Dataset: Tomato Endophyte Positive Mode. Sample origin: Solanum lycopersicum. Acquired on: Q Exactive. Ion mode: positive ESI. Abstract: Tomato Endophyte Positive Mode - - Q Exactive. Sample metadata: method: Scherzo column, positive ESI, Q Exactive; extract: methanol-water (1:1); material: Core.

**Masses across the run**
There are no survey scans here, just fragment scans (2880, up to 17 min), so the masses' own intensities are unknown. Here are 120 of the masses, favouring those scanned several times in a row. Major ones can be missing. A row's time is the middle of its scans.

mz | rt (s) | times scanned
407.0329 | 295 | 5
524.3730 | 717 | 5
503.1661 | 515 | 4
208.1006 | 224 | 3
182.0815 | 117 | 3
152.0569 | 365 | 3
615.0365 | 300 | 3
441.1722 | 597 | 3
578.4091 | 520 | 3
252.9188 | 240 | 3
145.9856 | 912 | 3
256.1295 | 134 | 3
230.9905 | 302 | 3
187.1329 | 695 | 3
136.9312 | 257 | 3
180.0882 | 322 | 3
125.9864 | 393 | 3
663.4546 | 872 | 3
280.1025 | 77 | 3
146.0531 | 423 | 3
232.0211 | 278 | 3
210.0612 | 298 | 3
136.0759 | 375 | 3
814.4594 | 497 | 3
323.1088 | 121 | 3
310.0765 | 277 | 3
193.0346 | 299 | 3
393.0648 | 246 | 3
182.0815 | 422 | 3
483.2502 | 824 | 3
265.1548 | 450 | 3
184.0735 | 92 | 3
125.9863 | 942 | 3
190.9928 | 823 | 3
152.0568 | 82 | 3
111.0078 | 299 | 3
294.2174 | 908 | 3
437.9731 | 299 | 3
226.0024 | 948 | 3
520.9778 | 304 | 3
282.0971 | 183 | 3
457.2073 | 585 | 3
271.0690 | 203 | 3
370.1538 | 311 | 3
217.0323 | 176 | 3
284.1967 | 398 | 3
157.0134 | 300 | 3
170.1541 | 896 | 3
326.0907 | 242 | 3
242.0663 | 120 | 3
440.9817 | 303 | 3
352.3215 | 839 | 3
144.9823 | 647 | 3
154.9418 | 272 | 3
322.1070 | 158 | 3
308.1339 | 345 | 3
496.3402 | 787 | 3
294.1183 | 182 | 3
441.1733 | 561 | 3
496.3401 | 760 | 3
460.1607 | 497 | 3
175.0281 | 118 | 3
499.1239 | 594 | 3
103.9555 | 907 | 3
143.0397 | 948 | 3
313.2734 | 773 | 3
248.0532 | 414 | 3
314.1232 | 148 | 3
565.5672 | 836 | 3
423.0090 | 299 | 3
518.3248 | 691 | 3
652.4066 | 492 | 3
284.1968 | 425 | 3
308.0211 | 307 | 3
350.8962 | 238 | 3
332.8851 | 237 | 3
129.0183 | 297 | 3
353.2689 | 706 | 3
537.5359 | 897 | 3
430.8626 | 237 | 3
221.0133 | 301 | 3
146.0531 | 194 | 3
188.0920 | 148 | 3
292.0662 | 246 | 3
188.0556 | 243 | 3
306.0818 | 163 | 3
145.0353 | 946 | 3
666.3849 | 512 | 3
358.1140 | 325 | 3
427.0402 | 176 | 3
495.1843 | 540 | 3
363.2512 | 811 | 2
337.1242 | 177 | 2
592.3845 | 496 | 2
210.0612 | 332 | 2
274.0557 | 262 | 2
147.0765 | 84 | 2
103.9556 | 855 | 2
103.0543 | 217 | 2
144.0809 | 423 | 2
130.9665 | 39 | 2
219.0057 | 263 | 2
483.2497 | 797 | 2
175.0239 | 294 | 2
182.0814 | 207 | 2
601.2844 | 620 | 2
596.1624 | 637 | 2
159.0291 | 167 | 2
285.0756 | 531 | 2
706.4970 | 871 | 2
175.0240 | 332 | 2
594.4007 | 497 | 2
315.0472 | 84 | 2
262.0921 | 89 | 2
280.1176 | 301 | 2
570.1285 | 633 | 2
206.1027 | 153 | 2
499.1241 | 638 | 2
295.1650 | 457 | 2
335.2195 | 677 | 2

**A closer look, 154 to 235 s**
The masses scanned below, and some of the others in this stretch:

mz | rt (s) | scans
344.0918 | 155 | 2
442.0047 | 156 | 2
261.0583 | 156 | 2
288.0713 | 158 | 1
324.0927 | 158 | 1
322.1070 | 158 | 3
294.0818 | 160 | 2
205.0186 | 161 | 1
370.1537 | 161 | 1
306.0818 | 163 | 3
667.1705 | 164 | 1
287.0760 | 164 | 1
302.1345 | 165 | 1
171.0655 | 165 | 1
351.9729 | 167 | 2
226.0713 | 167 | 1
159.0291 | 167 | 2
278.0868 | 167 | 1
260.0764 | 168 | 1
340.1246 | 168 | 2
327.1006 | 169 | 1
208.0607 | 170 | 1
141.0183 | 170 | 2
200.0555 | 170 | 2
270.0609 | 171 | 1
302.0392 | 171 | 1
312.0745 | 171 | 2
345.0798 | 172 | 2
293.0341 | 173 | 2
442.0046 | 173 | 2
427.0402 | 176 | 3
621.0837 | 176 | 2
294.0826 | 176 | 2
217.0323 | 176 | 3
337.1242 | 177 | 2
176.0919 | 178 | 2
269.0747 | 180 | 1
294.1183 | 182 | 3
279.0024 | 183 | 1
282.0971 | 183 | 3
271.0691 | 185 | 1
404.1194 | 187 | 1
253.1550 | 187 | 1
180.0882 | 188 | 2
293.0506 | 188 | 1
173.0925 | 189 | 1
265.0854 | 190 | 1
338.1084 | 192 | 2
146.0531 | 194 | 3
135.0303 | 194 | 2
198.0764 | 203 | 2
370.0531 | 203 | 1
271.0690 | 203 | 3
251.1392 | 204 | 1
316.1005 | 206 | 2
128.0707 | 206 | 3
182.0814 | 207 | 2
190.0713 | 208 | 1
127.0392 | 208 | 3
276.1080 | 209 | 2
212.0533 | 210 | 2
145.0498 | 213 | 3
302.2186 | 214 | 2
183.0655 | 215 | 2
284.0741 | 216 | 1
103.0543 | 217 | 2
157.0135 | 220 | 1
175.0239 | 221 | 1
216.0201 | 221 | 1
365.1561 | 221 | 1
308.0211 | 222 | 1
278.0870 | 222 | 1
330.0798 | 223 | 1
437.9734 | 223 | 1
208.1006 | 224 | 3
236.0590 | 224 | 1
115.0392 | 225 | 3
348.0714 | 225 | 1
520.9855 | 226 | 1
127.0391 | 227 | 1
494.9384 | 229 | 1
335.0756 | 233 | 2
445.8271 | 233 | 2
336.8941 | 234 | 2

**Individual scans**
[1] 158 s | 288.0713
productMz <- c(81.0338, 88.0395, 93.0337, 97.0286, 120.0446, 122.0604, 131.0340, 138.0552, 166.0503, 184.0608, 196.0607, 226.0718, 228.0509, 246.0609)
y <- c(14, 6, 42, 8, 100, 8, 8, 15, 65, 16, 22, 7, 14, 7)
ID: Ion formula probably C11H14NO8+.
Fragment ions: 81.0338: C5H5O+ | 88.0395: C3H6NO2+ | 93.0337: C6H5O+ | 97.0286: C5H5O2+ | 120.0446: C7H6NO+ | 122.0604: C7H8NO+ | 131.0340: C5H7O4+ | 138.0552: C7H8NO2+ | 166.0503: C8H8NO3+ | 184.0608: C8H10NO4+ | 196.0607: C9H10NO4+ | 226.0718: C10H12NO5+ | 228.0509: C9H10NO6+ | 246.0609: C9H12NO7+

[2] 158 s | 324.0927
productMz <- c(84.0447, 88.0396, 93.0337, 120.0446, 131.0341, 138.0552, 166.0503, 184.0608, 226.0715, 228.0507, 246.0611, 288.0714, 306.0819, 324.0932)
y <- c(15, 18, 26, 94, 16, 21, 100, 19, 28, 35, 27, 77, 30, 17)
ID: The ion is C11H18NO10+.
Fragment ions: 84.0447: C4H6NO+ | 88.0396: C3H6NO2+ | 93.0337: C6H5O+ | 120.0446: C7H6NO+ | 131.0341: C5H7O4+ | 138.0552: C7H8NO2+ | 166.0503: C8H8NO3+ | 184.0608: C8H10NO4+ | 226.0715: C10H12NO5+ | 228.0507: C9H10NO6+ | 246.0611: C9H12NO7+ | 288.0714: C11H14NO8+ | 306.0819: C11H16NO9+ | 324.0932: C11H18NO10+ (precursor)

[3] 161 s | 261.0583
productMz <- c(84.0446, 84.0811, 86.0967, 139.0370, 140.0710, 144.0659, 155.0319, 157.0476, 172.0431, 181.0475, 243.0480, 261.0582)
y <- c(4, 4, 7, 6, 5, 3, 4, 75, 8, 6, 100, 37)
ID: Ion C8H14NaO8+, likely [M+Na]+ of C8H14O8; structure open.
Fragment ions: 139.0370: C5H8NaO3+ | 157.0476: C5H10NaO4+ | 181.0475: C7H10NaO4+ | 243.0480: C8H12NaO7+ | 261.0582: C8H14NaO8+ (precursor)
Chance of each structure for C8H14O8 [M+Na]+: 3-Deoxy-manno-oct-2-ulosonic acid, O=C(O)C1(O)CC(O)C(O)C(C(O)CO)O1 0.29 | O=C(O)C1(O)CC(O)C(C(O)C(O)CO)O1 0.04 | CC(O)C(O)C(O)C(O)C(O)C(=O)C(=O)O (in silico) 0.03 | other 0.64

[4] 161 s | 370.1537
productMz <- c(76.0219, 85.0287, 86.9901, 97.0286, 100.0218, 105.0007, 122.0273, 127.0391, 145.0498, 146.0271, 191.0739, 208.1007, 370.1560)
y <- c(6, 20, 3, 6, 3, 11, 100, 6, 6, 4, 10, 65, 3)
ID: Ion C14H28NO8S+, likely [M+H]+ of C14H27NO8S; structure open.
Fragment ions: 76.0219: C2H6NS+ | 85.0287: C4H5O2+ | 97.0286: C5H5O2+ | 105.0007: C3H5O2S+ | 122.0273: C3H8NO2S+ | 127.0391: C6H7O3+ | 145.0498: C6H9O4+ | 146.0271: C5H8NO2S+ | 191.0739: C8H15O3S+ | 208.1007: C8H18NO3S+ | 370.1560: C14H28NO8S+ (precursor)

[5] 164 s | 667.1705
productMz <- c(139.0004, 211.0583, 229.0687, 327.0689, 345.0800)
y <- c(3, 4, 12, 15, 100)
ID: Ion C24H36NaO20+, likely [2M+Na]+ of C12H18O10; structure open. Another ion of the same compound would help confirm this.
Fragment ions: 211.0583: C8H12NaO5+ | 229.0687: C8H14NaO6+ | 327.0689: C12H16NaO9+ | 345.0800: C12H18NaO10+

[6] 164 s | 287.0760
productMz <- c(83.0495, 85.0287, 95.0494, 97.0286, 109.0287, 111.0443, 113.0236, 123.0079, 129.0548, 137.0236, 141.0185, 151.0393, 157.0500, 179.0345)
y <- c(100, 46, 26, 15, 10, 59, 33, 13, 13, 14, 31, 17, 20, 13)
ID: Elutes with scan 5, and together they fit one molecule, C12H18O10, as [2M+Na]+ there and [M+H-2H2O]+ here. So this ion is probably C12H15O8+.
Fragment ions: 83.0495: C5H7O+ | 85.0287: C4H5O2+ | 95.0494: C6H7O+ | 97.0286: C5H5O2+ | 109.0287: C6H5O2+ | 111.0443: C6H7O2+ | 113.0236: C5H5O3+ | 129.0548: C6H9O3+ | 137.0236: C7H5O3+ | 141.0185: C6H5O4+ | 151.0393: C8H7O3+ | 157.0500: C7H9O4+ | 179.0345: C9H7O4+

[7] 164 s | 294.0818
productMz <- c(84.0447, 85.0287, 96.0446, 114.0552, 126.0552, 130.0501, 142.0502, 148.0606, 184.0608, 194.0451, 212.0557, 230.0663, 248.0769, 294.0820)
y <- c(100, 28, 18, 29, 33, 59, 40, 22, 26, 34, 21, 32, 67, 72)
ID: Formula only (level 4): C10H15NO9, [M+H]+.
Fragment ions: 84.0447: C4H6NO+ | 85.0287: C4H5O2+ | 96.0446: C5H6NO+ | 114.0552: C5H8NO2+ | 126.0552: C6H8NO2+ | 130.0501: C5H8NO3+ | 142.0502: C6H8NO3+ | 148.0606: C5H10NO4+ | 184.0608: C8H10NO4+ | 194.0451: C9H8NO4+ | 212.0557: C9H10NO5+ | 230.0663: C9H12NO6+ | 248.0769: C9H14NO7+ | 294.0820: C10H16NO9+ (precursor)

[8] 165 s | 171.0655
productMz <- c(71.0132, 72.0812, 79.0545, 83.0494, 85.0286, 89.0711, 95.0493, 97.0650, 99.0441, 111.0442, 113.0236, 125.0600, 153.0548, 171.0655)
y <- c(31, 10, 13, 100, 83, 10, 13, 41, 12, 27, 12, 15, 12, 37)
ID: The ion is C8H11O4+.
Fragment ions: 71.0132: C3H3O2+ | 79.0545: C6H7+ | 83.0494: C5H7O+ | 85.0286: C4H5O2+ | 95.0493: C6H7O+ | 97.0650: C6H9O+ | 99.0441: C5H7O2+ | 111.0442: C6H7O2+ | 113.0236: C5H5O3+ | 125.0600: C7H9O2+ | 153.0548: C8H9O3+ | 171.0655: C8H11O4+ (precursor)

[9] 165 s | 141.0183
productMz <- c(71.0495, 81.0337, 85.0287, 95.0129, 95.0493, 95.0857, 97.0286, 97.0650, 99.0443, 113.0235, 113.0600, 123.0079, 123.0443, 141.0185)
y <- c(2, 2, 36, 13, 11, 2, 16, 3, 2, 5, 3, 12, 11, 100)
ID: The ion is C6H5O4+.
Fragment ions: 85.0287: C4H5O2+ | 95.0129: C5H3O2+ | 97.0286: C5H5O2+ | 113.0235: C5H5O3+ | 141.0185: C6H5O4+ (precursor)
Chance of each structure for C6H4O4 [M+H]+: 3,5-dihydroxycyclohexa-3,5-diene-1,2-dione, O=C1C=C(O)C=C(O)C1=O 0.18 | Plantarone, O=c1cc2oc(c1)OOC2 0.04 | other 0.78

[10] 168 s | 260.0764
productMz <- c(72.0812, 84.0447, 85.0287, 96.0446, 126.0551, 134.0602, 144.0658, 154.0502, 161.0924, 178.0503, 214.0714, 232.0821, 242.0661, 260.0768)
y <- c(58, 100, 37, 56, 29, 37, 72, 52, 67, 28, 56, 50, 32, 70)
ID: Ion formula probably C10H14NO7+. Another ion of the same compound would help confirm this.
Fragment ions: 72.0812: C4H10N+ | 84.0447: C4H6NO+ | 85.0287: C4H5O2+ | 96.0446: C5H6NO+ | 126.0551: C6H8NO2+ | 134.0602: C8H8NO+ | 144.0658: C6H10NO3+ | 154.0502: C7H8NO3+ | 178.0503: C9H8NO3+ | 214.0714: C9H12NO5+ | 232.0821: C9H14NO6+ | 242.0661: C10H12NO6+ | 260.0768: C10H14NO7+ (precursor)

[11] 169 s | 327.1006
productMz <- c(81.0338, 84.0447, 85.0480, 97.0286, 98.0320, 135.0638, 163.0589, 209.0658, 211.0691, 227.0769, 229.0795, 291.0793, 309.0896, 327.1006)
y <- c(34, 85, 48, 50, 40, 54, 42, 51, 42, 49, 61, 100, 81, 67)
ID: Ion formula probably C14H19N2O5S+.
Fragment ions: 81.0338: C5H5O+ | 84.0447: C4H6NO+ | 97.0286: C5H5O2+ | 229.0795: C13H13N2S+ | 291.0793: C14H15N2O3S+ | 309.0896: C14H17N2O4S+ | 327.1006: C14H19N2O5S+ (precursor)

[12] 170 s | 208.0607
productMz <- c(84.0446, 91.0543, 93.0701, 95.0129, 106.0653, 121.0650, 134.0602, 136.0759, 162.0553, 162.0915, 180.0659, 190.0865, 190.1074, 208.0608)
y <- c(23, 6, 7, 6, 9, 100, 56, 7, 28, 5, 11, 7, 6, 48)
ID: The ion is C10H10NO4+.
Fragment ions: 84.0446: C4H6NO+ | 91.0543: C7H7+ | 93.0701: C7H9+ | 95.0129: C5H3O2+ | 106.0653: C7H8N+ | 121.0650: C8H9O+ | 134.0602: C8H8NO+ | 136.0759: C8H10NO+ | 162.0553: C9H8NO2+ | 180.0659: C9H10NO3+ | 208.0608: C10H10NO4+ (precursor)

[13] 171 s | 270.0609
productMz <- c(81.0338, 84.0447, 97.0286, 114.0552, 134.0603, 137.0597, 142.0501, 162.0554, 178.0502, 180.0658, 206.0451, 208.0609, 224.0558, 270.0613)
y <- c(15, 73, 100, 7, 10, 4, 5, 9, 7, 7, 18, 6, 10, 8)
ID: The ion is C11H12NO7+.
Fragment ions: 81.0338: C5H5O+ | 84.0447: C4H6NO+ | 97.0286: C5H5O2+ | 114.0552: C5H8NO2+ | 134.0603: C8H8NO+ | 137.0597: C8H9O2+ | 142.0501: C6H8NO3+ | 162.0554: C9H8NO2+ | 178.0502: C9H8NO3+ | 180.0658: C9H10NO3+ | 206.0451: C10H8NO4+ | 208.0609: C10H10NO4+ | 224.0558: C10H10NO5+ | 270.0613: C11H12NO7+ (precursor)

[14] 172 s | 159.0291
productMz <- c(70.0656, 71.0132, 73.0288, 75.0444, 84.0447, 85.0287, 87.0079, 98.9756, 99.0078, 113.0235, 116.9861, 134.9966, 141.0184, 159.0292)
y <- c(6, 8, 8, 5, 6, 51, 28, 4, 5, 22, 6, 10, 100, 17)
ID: The ion is C6H7O5+.
Fragment ions: 71.0132: C3H3O2+ | 73.0288: C3H5O2+ | 75.0444: C3H7O2+ | 85.0287: C4H5O2+ | 87.0079: C3H3O3+ | 99.0078: C4H3O3+ | 113.0235: C5H5O3+ | 141.0184: C6H5O4+ | 159.0292: C6H7O5+ (precursor)

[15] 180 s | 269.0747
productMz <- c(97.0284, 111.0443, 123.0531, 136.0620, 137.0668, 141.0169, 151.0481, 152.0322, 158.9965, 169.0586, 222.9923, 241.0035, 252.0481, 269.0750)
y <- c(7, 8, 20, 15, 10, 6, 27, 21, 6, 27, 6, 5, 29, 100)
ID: Ion formula probably C9H14N2NaO6+. Class: Carboxylic acids and derivatives.
Fragment ions: 97.0284: C5H5O2+ | 111.0443: C6H7O2+ | 123.0531: C4H8N2NaO+ | 141.0169: C4H6NaO4+ | 151.0481: C5H8N2NaO2+ | 152.0322: C5H7NNaO3+ | 169.0586: C5H10N2NaO3+ | 252.0481: C9H11NNaO6+ | 269.0750: C9H14N2NaO6+ (precursor)
Chance of each structure for C9H14N2O6 [M+Na]+: succinylglutamine, NC(=O)CCC(NC(=O)CCC(=O)O)C(=O)O 0.22 | other 0.78

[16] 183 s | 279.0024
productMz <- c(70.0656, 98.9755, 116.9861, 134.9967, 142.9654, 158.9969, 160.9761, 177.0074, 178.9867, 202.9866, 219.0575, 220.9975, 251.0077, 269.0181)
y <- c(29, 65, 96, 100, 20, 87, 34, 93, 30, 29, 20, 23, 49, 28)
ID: Likely metal adduct ion.

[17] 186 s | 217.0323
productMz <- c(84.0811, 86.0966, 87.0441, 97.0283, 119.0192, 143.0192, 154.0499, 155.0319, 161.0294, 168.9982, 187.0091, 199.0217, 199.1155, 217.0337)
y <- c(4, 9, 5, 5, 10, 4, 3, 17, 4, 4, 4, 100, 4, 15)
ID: Ion C6H10NaO7+, likely [M+Na]+ of C6H10O7; structure open. This scan alone may not settle the call.
Fragment ions: 87.0441: C4H7O2+ | 97.0283: C5H5O2+ | 155.0319: C5H8NaO4+ | 199.0217: C6H8NaO6+ | 217.0337: C6H10NaO7+ (precursor)
Chance of each structure for C6H10O7 [M+Na]+: 2,3,4,5-tetrahydroxy-6-oxohexanoic acid, O=CC(O)C(O)C(O)C(O)C(=O)O 0.26 | Glucuronic acid, O=C(O)C1OC(O)C(O)C(O)C1O 0.06 | beta-fructuronic acid, O=C(O)C1OC(O)(CO)C(O)C1O 0.03 | other 0.65

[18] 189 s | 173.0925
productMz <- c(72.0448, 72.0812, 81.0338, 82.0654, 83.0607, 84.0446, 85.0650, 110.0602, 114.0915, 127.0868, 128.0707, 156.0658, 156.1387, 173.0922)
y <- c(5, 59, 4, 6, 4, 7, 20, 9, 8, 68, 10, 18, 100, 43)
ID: The ion is C7H13N2O3+.
Fragment ions: 72.0448: C3H6NO+ | 72.0812: C4H10N+ | 81.0338: C5H5O+ | 82.0654: C5H8N+ | 84.0446: C4H6NO+ | 85.0650: C5H9O+ | 110.0602: C6H8NO+ | 114.0915: C6H12NO+ | 127.0868: C6H11N2O+ | 128.0707: C6H10NO2+ | 156.0658: C7H10NO3+ | 173.0922: C7H13N2O3+ (precursor)

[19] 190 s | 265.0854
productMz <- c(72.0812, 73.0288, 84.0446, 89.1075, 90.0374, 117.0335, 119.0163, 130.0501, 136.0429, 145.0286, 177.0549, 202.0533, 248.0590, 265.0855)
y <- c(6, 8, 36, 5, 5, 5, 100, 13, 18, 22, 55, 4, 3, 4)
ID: Tentatively Glutamyl-S-methylcysteine, CSCC(NC(=O)CCC(N)C(=O)O)C(=O)O (C9H16N2O5S, [M+H]+).
Fragment ions: 72.0812: C4H10N+ | 73.0288: C3H5O2+ | 84.0446: C4H6NO+ | 89.1075: C4H13N2+ | 90.0374: C3H8NS+ | 117.0335: C8H5O+ | 119.0163: C4H7O2S+ | 130.0501: C5H8NO3+ | 136.0429: C4H10NO2S+ | 145.0286: C9H5O2+ | 265.0855: C9H17N2O5S+ (precursor)
Chance of each structure for C9H16N2O5S [M+H]+: Glutamyl-S-methylcysteine, CSCC(NC(=O)CCC(N)C(=O)O)C(=O)O 0.65 | other 0.35

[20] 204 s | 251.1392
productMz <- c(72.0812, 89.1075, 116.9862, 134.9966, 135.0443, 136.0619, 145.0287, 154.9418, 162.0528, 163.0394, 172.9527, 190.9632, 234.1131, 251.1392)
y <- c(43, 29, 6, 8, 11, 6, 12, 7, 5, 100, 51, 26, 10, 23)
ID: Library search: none. No formula scored well. Precursor loses NH3 to 234.1131. Small ions: 89.1075 C4H13N2+, 72.0812 C4H10N+.

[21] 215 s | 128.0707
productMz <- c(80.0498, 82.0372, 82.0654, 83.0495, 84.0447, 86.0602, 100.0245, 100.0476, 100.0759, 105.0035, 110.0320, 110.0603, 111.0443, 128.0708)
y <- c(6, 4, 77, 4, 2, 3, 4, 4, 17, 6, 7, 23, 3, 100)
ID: The ion is C6H10NO2+.
Fragment ions: 80.0498: C5H6N+ | 82.0654: C5H8N+ | 83.0495: C5H7O+ | 86.0602: C4H8NO+ | 100.0759: C5H10NO+ | 110.0603: C6H8NO+ | 128.0708: C6H10NO2+ (precursor)

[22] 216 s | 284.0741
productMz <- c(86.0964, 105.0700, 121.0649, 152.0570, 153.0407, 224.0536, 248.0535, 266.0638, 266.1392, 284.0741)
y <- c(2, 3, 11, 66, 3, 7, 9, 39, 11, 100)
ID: Ion formula probably C10H15NNaO7+.

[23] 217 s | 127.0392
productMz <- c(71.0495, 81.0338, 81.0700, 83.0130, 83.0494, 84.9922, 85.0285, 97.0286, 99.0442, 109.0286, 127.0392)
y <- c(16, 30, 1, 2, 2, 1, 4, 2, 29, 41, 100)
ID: The ion is C6H7O3+.
Fragment ions: 71.0495: C4H7O+ | 81.0338: C5H5O+ | 85.0285: C4H5O2+ | 99.0442: C5H7O2+ | 109.0286: C6H5O2+ | 127.0392: C6H7O3+ (precursor)

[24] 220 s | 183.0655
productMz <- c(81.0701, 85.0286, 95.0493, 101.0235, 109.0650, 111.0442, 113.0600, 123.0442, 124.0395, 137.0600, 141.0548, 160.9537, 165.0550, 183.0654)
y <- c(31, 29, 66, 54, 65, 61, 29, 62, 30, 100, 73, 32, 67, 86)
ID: The ion is C9H11O4+.
Fragment ions: 81.0701: C6H9+ | 85.0286: C4H5O2+ | 95.0493: C6H7O+ | 101.0235: C4H5O3+ | 109.0650: C7H9O+ | 111.0442: C6H7O2+ | 113.0600: C6H9O2+ | 123.0442: C7H7O2+ | 137.0600: C8H9O2+ | 141.0548: C7H9O3+ | 165.0550: C9H9O3+ | 183.0654: C9H11O4+ (precursor)

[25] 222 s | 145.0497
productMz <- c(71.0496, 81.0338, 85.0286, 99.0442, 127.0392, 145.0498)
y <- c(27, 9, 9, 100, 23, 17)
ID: The ion is C6H9O4+.
Fragment ions: 71.0496: C4H7O+ | 81.0338: C5H5O+ | 85.0286: C4H5O2+ | 99.0442: C5H7O2+ | 127.0392: C6H7O3+ | 145.0498: C6H9O4+ (precursor)

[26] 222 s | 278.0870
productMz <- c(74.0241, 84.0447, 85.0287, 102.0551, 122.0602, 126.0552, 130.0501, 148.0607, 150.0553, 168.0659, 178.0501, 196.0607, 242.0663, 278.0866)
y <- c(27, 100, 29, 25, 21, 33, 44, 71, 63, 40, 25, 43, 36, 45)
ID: The ion is C10H16NO8+.
Fragment ions: 74.0241: C2H4NO2+ | 84.0447: C4H6NO+ | 85.0287: C4H5O2+ | 102.0551: C4H8NO2+ | 122.0602: C7H8NO+ | 126.0552: C6H8NO2+ | 130.0501: C5H8NO3+ | 148.0607: C5H10NO4+ | 150.0553: C8H8NO2+ | 168.0659: C8H10NO3+ | 178.0501: C9H8NO3+ | 196.0607: C9H10NO4+ | 242.0663: C10H12NO6+ | 278.0866: C10H16NO8+ (precursor)

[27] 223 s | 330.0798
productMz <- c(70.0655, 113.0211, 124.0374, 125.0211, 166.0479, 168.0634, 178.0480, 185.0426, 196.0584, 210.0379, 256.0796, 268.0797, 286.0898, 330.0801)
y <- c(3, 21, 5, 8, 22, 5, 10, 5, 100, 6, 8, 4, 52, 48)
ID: Ion formula probably C11H17NNaO9+. Another ion of the same compound would help confirm this.
Fragment ions: 113.0211: C3H6NaO3+ | 124.0374: C4H7NNaO2+ | 125.0211: C4H6NaO3+ | 166.0479: C6H9NNaO3+ | 168.0634: C6H11NNaO3+ | 178.0480: C7H9NNaO3+ | 185.0426: C6H10NaO5+ | 196.0584: C7H11NNaO4+ | 210.0379: C7H9NNaO5+ | 256.0796: C9H15NNaO6+ | 268.0797: C10H15NNaO6+ | 286.0898: C10H17NNaO7+ | 330.0801: C11H17NNaO9+ (precursor)

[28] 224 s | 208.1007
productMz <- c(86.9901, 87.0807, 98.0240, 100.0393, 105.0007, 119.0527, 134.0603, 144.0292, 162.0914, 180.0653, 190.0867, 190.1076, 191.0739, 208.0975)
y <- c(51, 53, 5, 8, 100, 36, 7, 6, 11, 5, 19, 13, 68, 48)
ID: The ion is C8H18NO3S+.
Fragment ions: 86.9901: C3H3OS+ | 87.0807: C5H11O+ | 98.0240: C4H4NO2+ | 100.0393: C4H6NO2+ | 105.0007: C3H5O2S+ | 119.0527: C5H11OS+ | 191.0739: C8H15O3S+

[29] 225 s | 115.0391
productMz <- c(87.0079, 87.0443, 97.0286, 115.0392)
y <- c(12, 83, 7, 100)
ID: The ion is C5H7O3+.
Fragment ions: 87.0079: C3H3O3+ | 87.0443: C4H7O2+ | 97.0286: C5H5O2+ | 115.0392: C5H7O3+ (precursor)

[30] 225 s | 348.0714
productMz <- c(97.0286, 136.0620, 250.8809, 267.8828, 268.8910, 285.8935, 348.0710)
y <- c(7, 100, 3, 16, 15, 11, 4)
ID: Tentatively adenosine 5'-monophosphate, Nc1ncnc2c1ncn2C1OC(COP(=O)(O)O)C(O)C1O (C10H14N5O7P, [M+H]+). Class: Purine nucleotides.
Fragment ions: 97.0286: C5H5O2+ | 136.0620: C5H6N5+ | 348.0710: C10H15N5O7P+ (precursor)
Chance of each structure for C10H14N5O7P [M+H]+: adenosine 5'-monophosphate, Nc1ncnc2c1ncn2C1OC(COP(=O)(O)O)C(O)C1O 0.62 | 7-(5-O-phosphono-ribofuranosyl)-7H-purin-2-amine, N=c1nc2ncn(C3OC(COP(=O)(O)O)C(O)C3O)c2c[nH]1 0.05 | Alpha-adenosine monophosphate, Nc1ncnc2ncn(C3OC(COP(=O)(O)O)C(O)C3O)c12 0.04 | 2'-Adenylic acid, Nc1ncnc2c1ncn2C1OC(CO)C(O)C1OP(=O)(O)O 0.03 | other 0.26

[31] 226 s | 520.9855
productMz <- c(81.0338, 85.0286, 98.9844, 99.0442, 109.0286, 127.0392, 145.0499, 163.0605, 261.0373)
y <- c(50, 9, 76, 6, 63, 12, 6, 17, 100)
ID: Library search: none. No formula scored well. Small ions: 163.0605 C6H11O5+, 145.0499 C6H9O4+, 127.0392 C6H7O3+, 109.0286 C6H5O2+, 99.0442 C5H7O2+, 85.0286 C4H5O2+, 81.0338 C5H5O+. Often a marker: 163.0605 (hexose oxonium); isomers are possible.

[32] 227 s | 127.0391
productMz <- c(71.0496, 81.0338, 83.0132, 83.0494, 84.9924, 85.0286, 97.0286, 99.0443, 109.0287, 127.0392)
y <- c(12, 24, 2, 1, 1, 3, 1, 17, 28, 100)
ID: The ion is C6H7O3+.
Fragment ions: 71.0496: C4H7O+ | 81.0338: C5H5O+ | 83.0132: C4H3O2+ | 85.0286: C4H5O2+ | 97.0286: C5H5O2+ | 99.0443: C5H7O2+ | 109.0287: C6H5O2+ | 127.0392: C6H7O3+ (precursor)

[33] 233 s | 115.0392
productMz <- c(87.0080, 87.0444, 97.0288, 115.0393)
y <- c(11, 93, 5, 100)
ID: The ion is C5H7O3+.
Fragment ions: 87.0080: C3H3O3+ | 87.0444: C4H7O2+ | 97.0288: C5H5O2+ | 115.0393: C5H7O3+ (precursor)

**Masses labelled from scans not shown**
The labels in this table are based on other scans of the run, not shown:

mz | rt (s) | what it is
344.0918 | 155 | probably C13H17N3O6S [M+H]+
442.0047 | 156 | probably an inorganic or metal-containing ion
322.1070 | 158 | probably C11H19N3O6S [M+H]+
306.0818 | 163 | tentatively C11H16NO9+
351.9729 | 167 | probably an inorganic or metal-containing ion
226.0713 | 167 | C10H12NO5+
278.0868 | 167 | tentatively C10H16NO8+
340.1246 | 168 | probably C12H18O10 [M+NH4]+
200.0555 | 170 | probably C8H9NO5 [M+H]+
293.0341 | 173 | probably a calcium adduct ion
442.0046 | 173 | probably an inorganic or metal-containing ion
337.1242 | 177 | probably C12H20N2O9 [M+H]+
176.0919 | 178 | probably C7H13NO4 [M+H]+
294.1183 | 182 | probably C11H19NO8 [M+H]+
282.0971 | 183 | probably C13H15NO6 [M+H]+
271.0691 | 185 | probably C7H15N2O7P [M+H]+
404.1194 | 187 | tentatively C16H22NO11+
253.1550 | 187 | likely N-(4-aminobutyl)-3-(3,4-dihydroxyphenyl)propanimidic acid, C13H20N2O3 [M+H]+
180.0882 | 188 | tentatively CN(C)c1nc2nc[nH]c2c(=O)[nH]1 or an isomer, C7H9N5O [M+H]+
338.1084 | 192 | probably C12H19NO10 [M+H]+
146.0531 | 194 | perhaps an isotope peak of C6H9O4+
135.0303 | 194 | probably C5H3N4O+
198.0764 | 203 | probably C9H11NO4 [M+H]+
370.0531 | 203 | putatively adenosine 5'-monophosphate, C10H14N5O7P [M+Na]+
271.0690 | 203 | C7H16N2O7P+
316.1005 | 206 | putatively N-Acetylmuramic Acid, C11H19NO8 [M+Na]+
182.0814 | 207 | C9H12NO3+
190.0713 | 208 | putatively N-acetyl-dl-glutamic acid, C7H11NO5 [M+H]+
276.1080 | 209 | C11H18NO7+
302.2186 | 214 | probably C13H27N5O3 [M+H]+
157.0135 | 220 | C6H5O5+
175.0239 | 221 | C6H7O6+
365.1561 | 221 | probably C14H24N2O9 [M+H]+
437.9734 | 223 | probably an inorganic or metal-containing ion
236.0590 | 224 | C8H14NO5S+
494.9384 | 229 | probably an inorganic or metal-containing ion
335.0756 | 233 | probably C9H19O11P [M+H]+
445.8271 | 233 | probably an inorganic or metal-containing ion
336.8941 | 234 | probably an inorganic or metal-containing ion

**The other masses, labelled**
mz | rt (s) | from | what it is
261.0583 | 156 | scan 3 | probably C8H14O8 [M+Na]+
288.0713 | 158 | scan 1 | tentatively C11H14NO8+
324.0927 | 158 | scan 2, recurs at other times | C11H18NO10+ (perhaps background, or a peak's tail)
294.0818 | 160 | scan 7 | probably C10H15NO9 [M+H]+
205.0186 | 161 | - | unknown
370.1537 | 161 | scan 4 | probably C14H27NO8S [M+H]+
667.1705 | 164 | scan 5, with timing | probably [2M+Na]+ of the molecule that gives 340.1246 (C12H18O10)
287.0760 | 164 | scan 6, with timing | probably [M+H-2H2O]+ of the molecule that gives 340.1246 (C12H18O10)
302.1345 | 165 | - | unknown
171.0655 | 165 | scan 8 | C8H11O4+
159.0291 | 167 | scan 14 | C6H7O5+
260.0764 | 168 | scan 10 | tentatively C10H14NO7+
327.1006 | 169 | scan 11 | tentatively C14H19N2O5S+
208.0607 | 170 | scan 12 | C10H10NO4+
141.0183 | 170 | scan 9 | C6H5O4+
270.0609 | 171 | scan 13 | C11H12NO7+
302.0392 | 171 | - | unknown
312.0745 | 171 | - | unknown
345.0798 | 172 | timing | probably [M+Na]+ of the molecule that gives 340.1246 (C12H18O10)
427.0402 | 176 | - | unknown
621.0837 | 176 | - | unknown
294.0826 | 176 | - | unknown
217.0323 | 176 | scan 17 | probably C6H10O7 [M+Na]+
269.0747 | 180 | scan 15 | tentatively C9H14N2NaO6+
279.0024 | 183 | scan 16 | probably a metal adduct ion
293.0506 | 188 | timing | probably [M+Na]+ of the molecule that gives 271.0691 (C7H15N2O7P)
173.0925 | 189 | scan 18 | C7H13N2O3+
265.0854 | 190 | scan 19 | tentatively Glutamyl-S-methylcysteine, C9H16N2O5S [M+H]+
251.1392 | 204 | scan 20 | unknown
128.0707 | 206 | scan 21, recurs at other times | C6H10NO2+ (perhaps background, or a peak's tail)
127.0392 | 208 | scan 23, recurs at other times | C6H7O3+ (perhaps background, or a peak's tail)
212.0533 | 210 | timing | probably [M+Na]+ of the molecule that gives 190.0713 (putatively N-acetyl-dl-glutamic acid)
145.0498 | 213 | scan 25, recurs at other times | C6H9O4+ (perhaps background, or a peak's tail)
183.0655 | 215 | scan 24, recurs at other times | C9H11O4+ (perhaps background, or a peak's tail)
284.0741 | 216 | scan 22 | tentatively C10H15NNaO7+
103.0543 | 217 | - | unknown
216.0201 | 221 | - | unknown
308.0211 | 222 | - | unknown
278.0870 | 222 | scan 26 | C10H16NO8+
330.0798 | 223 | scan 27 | tentatively C11H17NNaO9+
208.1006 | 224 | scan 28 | C8H18NO3S+
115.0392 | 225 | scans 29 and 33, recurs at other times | C5H7O3+ (perhaps background, or a peak's tail)
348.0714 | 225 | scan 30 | tentatively adenosine 5'-monophosphate, C10H14N5O7P [M+H]+
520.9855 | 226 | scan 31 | unknown
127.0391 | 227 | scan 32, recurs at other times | C6H7O3+ (perhaps background, or a peak's tail)

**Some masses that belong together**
- At 168 s, 4 masses probably come from one molecule, C12H18O10: 340.1246 [M+NH4]+, 345.0798 [M+Na]+, 287.0760 [M+H-2H2O]+ and 667.1705 [2M+Na]+.
- At 185 s, 2 masses probably come from one molecule, C7H15N2O7P: 271.0691 [M+H]+ and 293.0506 [M+Na]+.
- At 208 s, 2 masses probably come from one molecule, putatively N-acetyl-dl-glutamic acid (C7H11NO5): 190.0713 [M+H]+ and 212.0533 [M+Na]+.